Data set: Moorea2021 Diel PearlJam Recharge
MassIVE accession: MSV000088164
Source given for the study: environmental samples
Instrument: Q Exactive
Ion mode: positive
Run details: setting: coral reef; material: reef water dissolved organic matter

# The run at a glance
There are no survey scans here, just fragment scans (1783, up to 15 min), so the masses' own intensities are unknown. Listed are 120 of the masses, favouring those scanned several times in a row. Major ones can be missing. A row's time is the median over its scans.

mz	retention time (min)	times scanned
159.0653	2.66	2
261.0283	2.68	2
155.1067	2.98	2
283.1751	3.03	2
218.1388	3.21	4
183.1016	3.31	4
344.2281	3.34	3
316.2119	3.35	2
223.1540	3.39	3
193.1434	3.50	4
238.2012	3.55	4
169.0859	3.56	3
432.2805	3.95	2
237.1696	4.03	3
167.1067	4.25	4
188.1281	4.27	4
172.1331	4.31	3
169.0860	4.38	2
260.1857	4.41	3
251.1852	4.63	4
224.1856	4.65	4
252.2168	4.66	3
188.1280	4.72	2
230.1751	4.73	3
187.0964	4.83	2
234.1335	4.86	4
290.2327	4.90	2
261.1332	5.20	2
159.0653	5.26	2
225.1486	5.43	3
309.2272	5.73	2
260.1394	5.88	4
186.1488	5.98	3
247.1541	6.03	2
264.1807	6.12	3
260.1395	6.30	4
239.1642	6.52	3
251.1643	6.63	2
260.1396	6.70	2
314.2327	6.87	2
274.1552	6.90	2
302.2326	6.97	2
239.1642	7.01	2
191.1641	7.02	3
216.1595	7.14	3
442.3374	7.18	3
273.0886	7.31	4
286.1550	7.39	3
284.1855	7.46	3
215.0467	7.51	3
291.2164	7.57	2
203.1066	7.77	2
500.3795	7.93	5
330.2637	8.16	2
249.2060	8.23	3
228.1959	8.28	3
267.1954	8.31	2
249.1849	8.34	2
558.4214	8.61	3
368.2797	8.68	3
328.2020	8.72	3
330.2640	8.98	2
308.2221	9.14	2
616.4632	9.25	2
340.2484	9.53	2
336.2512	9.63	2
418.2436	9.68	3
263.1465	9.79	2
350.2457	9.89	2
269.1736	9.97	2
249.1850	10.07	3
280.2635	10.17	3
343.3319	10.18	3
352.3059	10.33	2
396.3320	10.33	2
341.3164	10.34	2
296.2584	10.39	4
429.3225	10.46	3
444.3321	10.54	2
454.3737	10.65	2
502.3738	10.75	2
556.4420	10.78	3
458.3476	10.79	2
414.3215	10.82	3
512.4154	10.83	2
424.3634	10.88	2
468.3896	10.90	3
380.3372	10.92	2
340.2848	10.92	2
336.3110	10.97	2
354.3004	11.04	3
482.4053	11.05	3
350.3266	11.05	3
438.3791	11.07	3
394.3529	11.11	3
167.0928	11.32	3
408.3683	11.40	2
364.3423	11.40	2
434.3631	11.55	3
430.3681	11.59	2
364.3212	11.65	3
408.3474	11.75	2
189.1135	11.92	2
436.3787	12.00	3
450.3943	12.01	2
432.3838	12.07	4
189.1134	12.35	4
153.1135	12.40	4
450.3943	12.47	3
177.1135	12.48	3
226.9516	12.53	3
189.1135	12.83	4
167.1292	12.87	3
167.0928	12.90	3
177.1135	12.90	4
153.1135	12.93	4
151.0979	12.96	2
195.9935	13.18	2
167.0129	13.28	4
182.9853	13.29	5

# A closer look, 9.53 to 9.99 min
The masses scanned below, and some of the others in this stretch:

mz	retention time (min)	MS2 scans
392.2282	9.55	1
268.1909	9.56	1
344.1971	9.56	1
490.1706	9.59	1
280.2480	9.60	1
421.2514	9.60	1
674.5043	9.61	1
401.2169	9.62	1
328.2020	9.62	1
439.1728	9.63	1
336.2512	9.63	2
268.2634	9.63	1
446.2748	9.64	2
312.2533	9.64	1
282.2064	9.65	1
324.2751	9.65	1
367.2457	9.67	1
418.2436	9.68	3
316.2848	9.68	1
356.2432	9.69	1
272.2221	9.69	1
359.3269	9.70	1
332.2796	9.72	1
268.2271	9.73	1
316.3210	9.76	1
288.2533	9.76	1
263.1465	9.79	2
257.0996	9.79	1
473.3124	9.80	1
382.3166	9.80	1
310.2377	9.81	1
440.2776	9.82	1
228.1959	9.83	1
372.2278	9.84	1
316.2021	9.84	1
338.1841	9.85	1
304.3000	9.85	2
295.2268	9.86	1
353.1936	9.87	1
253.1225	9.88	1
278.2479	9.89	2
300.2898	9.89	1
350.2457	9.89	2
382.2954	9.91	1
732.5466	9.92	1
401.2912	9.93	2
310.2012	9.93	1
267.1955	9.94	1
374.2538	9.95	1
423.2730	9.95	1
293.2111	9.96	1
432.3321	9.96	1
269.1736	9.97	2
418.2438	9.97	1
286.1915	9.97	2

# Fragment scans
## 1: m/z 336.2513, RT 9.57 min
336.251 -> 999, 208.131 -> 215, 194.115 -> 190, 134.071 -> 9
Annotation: C18H35NNaO3+; most likely C18H35NO3 as [M+Na]+. No structure assigned. Estimated probability 0.76.
Candidates for C18H35NO3 [M+Na]+, with the chance of each: N-palmitoylglycine, CCCCCCCCCCCCCCCC(=O)NCC(=O)O, p=14%; other, p=86%

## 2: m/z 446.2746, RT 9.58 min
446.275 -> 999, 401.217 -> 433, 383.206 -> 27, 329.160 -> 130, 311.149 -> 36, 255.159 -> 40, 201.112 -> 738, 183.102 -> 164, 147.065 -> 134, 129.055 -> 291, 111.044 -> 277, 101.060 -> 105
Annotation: Best ion formula, uncertain: C22H40NO8+. Estimated probability 0.72.

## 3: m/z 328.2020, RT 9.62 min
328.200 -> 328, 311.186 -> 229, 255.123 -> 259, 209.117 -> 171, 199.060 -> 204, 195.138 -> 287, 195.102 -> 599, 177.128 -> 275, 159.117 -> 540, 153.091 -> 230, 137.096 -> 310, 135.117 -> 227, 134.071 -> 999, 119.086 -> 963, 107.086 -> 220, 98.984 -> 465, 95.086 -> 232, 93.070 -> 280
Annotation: By mass alone: 159.117 C12H15+, 137.096 C9H13O+, 134.071 C7H8N3+, 119.086 C9H11+, 93.070 C7H9+.

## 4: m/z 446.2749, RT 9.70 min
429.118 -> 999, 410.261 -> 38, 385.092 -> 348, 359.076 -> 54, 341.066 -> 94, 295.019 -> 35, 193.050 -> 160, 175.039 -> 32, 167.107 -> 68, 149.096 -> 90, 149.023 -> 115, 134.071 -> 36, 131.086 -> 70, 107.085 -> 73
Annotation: Ion formula C22H40NO8+; adduct and structure open. A better scan would help confirm this. Some main peaks are unassigned, so the spectrum may be mixed.

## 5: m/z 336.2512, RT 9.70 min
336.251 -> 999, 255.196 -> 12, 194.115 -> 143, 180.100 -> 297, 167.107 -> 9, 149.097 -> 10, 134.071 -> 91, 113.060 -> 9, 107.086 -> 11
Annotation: Best ion formula, uncertain: C18H35NNaO3+. Estimated probability 0.58.

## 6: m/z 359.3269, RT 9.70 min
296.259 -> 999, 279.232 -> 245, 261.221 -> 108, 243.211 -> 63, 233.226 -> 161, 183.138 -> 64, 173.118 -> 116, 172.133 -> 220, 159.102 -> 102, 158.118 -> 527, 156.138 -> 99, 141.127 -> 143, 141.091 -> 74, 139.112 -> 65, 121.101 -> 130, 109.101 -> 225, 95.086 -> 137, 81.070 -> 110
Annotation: Best ion formula, uncertain: C20H43N2O3+. Estimated probability 0.67.

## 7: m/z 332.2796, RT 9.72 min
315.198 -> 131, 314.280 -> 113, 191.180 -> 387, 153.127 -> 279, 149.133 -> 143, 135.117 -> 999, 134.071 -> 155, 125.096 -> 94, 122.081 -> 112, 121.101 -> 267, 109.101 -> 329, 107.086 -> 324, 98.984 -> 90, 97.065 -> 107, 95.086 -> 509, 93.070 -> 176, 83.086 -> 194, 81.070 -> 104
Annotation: C18H38NO4+; most likely C18H34O4 as [M+NH4]+. No structure assigned. Estimated probability 0.86.
Candidates for C18H34O4 [M+NH4]+, with the chance of each: CC(C)CC(C)(C#CC(C)(CC(C)C)OCCO)OCCO, p=29%; other, p=71%

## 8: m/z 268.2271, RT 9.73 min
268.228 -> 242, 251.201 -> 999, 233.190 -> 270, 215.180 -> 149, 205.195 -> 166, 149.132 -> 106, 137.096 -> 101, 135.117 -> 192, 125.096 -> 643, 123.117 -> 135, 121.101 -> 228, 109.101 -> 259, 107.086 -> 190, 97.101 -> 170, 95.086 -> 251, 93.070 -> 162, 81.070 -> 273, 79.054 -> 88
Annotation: Ion formula C16H30NO2+; adduct and structure open. Estimated probability 0.99.

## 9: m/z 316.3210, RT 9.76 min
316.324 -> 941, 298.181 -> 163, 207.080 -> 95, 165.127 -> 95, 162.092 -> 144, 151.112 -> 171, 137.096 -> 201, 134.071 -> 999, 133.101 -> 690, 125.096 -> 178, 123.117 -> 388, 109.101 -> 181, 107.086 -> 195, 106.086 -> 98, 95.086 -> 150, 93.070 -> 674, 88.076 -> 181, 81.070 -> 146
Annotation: By mass alone: 109.101 C8H13+, 107.086 C8H11+, 95.086 C7H11+, 93.070 C7H9+, 88.076 C4H10NO+.

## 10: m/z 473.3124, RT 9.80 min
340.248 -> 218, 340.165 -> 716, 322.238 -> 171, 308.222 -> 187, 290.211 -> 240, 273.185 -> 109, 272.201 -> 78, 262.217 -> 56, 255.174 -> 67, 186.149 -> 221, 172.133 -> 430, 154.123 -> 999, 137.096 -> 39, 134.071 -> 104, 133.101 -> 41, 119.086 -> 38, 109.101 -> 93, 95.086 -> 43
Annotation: C26H41N4O4+; most likely C26H40N4O4 as [M+H]+. No structure assigned. Estimated probability 0.77.

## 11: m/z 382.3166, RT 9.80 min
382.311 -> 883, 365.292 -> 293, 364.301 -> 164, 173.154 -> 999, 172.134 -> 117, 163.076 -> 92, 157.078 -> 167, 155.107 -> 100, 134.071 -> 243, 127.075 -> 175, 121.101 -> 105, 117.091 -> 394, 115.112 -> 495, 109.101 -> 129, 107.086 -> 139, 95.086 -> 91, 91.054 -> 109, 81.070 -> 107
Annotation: Tentative formulas, best first: C20H40N5O2+ 0.29. By mass alone: 173.154 C10H21O2+, 134.071 C7H8N3+, 127.075 C7H11O2+, 117.091 C6H13O2+, 115.112 C7H15O+.

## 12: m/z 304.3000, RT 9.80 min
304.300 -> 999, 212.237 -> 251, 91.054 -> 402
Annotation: [M]+ of C21H38N: Benzododecinium, CCCCCCCCCCCC[N+](C)(C)Cc1ccccc1, or an isomer much like it. Estimated probability 0.97. Class: Benzene and substituted derivatives.

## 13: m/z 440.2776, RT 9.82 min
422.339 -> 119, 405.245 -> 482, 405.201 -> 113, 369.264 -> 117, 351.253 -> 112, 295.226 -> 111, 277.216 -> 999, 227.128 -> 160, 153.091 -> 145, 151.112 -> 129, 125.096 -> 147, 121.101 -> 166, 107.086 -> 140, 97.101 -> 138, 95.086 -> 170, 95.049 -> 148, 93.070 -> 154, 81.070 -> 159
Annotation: A weak lead: LPE 15:0, C20H42NO7P, [M+H]+. A better scan would help confirm this. Estimated probability 0.67.

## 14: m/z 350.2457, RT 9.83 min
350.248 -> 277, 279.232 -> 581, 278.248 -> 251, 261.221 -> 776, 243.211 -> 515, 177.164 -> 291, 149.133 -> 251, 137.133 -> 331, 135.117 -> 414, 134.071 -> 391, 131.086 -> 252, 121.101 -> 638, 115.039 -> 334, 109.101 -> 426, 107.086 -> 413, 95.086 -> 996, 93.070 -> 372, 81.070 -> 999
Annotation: By mass alone: 135.117 C10H15+, 121.101 C9H13+, 109.101 C8H13+, 95.086 C7H11+, 81.070 C6H9+.

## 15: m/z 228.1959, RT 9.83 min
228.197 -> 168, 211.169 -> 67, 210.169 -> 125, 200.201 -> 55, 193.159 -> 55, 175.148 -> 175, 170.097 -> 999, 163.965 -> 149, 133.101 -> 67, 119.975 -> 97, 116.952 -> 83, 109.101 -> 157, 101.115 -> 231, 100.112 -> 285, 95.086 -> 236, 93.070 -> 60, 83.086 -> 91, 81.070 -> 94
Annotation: Ion formula C13H26NO2+; adduct and structure open.

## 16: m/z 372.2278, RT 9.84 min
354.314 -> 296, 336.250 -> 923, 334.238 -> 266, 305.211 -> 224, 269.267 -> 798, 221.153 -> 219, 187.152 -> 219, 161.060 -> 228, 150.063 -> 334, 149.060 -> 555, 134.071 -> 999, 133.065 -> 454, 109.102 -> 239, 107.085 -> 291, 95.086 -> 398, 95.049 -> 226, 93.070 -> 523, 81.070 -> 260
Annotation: Losses from the precursor: HCl to 336.250. By mass alone: 134.071 C7H8N3+, 107.085 C8H11+, 95.086 C7H11+, 93.070 C7H9+, 81.070 C6H9+.

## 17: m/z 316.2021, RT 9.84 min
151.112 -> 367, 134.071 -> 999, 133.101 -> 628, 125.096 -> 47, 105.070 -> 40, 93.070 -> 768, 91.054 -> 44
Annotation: C18H26N3O2+; most likely C18H25N3O2 as [M+H]+. No structure assigned. Estimated probability 0.72.

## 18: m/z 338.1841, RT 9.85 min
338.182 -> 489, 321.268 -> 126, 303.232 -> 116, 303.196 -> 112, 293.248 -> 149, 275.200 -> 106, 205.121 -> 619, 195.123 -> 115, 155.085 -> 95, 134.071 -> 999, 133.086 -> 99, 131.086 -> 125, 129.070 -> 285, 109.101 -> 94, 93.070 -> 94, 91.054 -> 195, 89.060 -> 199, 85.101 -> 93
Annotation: Comes out with scan 17, and together they fit one molecule, C18H25N3O2, as [M+H]+ there and [M+Na]+ here. So this ion is probably C18H25N3NaO2+.

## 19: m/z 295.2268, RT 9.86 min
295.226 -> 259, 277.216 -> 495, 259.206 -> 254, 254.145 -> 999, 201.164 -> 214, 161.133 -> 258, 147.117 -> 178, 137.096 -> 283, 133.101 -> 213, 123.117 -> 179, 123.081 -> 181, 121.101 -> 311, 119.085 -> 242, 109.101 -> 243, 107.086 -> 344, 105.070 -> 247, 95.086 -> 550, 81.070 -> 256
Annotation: C18H31O3+; most likely C18H30O3 as [M+H]+. No structure assigned. Estimated probability 0.88.

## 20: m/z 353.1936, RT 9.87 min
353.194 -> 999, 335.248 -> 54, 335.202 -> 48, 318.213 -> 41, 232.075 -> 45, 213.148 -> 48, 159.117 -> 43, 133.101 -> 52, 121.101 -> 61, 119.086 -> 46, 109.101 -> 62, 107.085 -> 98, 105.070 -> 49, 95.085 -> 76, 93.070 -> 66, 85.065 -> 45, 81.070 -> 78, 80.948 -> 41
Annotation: C17H30NaO6+; most likely C17H30O6 as [M+Na]+. No structure assigned. Estimated probability 0.92. Class: Fatty Acyls. This ion alone may not settle the call.

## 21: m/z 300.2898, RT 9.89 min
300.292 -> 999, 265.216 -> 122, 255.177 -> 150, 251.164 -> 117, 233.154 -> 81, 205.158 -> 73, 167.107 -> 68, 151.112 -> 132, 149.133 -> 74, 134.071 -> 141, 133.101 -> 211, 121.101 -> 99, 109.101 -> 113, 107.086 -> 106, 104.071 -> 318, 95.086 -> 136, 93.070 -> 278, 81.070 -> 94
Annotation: Tentative formulas, best first: C18H38NO2+ 0.80. If right, neutral C18H37NO2, [M+H]+. By mass alone: 104.071 C4H10NO2+, 95.086 C7H11+, 93.070 C7H9+, 81.070 C6H9+.

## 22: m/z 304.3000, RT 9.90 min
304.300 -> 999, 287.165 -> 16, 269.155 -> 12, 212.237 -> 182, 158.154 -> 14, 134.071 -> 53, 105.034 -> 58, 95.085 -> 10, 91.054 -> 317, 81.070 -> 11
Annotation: Ion formula C21H38N+; adduct and structure open. A better scan would help confirm this. Estimated probability 0.98.

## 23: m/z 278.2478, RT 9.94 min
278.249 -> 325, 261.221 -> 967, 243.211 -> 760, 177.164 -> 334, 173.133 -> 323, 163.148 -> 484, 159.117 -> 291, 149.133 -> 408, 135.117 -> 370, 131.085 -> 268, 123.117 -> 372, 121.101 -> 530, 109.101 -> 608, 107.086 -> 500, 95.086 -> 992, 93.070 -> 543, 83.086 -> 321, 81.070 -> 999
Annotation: Likely the lipid FA 18:3 amide (C18H31NO, [M+H]+). Estimated probability 0.75.

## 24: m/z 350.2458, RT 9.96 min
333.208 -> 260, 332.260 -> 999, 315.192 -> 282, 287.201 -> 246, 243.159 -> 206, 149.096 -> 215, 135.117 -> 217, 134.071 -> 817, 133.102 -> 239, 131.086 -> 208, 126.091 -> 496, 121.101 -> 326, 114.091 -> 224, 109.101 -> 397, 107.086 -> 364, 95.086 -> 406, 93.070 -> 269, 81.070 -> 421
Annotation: By mass alone: 134.071 C7H8N3+, 126.091 C7H12NO+, 109.101 C8H13+, 95.086 C7H11+, 81.070 C6H9+.

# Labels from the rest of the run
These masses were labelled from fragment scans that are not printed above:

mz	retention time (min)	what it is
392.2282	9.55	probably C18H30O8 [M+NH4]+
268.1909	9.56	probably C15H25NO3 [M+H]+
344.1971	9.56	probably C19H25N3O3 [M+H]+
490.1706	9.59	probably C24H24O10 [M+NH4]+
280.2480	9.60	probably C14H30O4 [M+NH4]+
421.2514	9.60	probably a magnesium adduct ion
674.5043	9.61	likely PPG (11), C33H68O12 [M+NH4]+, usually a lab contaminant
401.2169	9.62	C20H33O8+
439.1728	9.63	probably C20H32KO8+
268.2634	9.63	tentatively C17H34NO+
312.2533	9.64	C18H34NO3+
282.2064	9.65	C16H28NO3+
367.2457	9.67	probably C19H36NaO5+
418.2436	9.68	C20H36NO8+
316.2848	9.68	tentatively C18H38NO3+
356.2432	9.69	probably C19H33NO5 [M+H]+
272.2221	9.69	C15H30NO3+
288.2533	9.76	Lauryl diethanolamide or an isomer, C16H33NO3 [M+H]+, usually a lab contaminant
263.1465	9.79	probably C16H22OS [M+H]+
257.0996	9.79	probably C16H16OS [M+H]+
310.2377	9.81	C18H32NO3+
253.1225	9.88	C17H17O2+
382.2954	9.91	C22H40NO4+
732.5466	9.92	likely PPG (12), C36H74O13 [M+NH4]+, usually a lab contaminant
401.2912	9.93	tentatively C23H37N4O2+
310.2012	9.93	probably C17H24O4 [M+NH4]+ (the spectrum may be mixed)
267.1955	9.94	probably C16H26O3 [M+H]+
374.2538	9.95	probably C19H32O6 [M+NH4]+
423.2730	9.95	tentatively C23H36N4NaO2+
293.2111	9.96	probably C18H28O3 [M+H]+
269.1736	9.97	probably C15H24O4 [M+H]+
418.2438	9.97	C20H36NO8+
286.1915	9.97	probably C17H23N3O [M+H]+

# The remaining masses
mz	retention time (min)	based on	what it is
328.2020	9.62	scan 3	no label
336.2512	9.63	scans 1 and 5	probably C18H35NO3 [M+Na]+
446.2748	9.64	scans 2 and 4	tentatively C22H40NO8+
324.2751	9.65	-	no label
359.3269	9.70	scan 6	tentatively C20H43N2O3+
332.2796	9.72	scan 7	probably C18H34O4 [M+NH4]+
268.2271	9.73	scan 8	C16H30NO2+
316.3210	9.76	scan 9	no label
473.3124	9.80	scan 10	probably C26H40N4O4 [M+H]+
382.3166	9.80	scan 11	no label
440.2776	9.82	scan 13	tentatively LPE 15:0, C20H42NO7P [M+H]+
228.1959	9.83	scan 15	probably C13H26NO2+
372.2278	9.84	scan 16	no label
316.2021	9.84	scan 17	probably C18H25N3O2 [M+H]+
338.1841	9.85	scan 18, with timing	probably [M+Na]+ of the molecule that gives 316.2021 (C18H25N3O2)
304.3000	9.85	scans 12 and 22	Benzododecinium or an isomer, C21H38N [M]+, usually a lab contaminant
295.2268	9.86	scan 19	probably C18H30O3 [M+H]+
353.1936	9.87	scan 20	probably C17H30O6 [M+Na]+
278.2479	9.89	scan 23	likely FA 18:3 amide, C18H31NO [M+H]+
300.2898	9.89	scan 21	no label
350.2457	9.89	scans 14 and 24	no label
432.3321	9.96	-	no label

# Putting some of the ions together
- At 9.84 min, 2 masses probably come from one molecule, C18H25N3O2: 316.2021 [M+H]+ and 338.1841 [M+Na]+.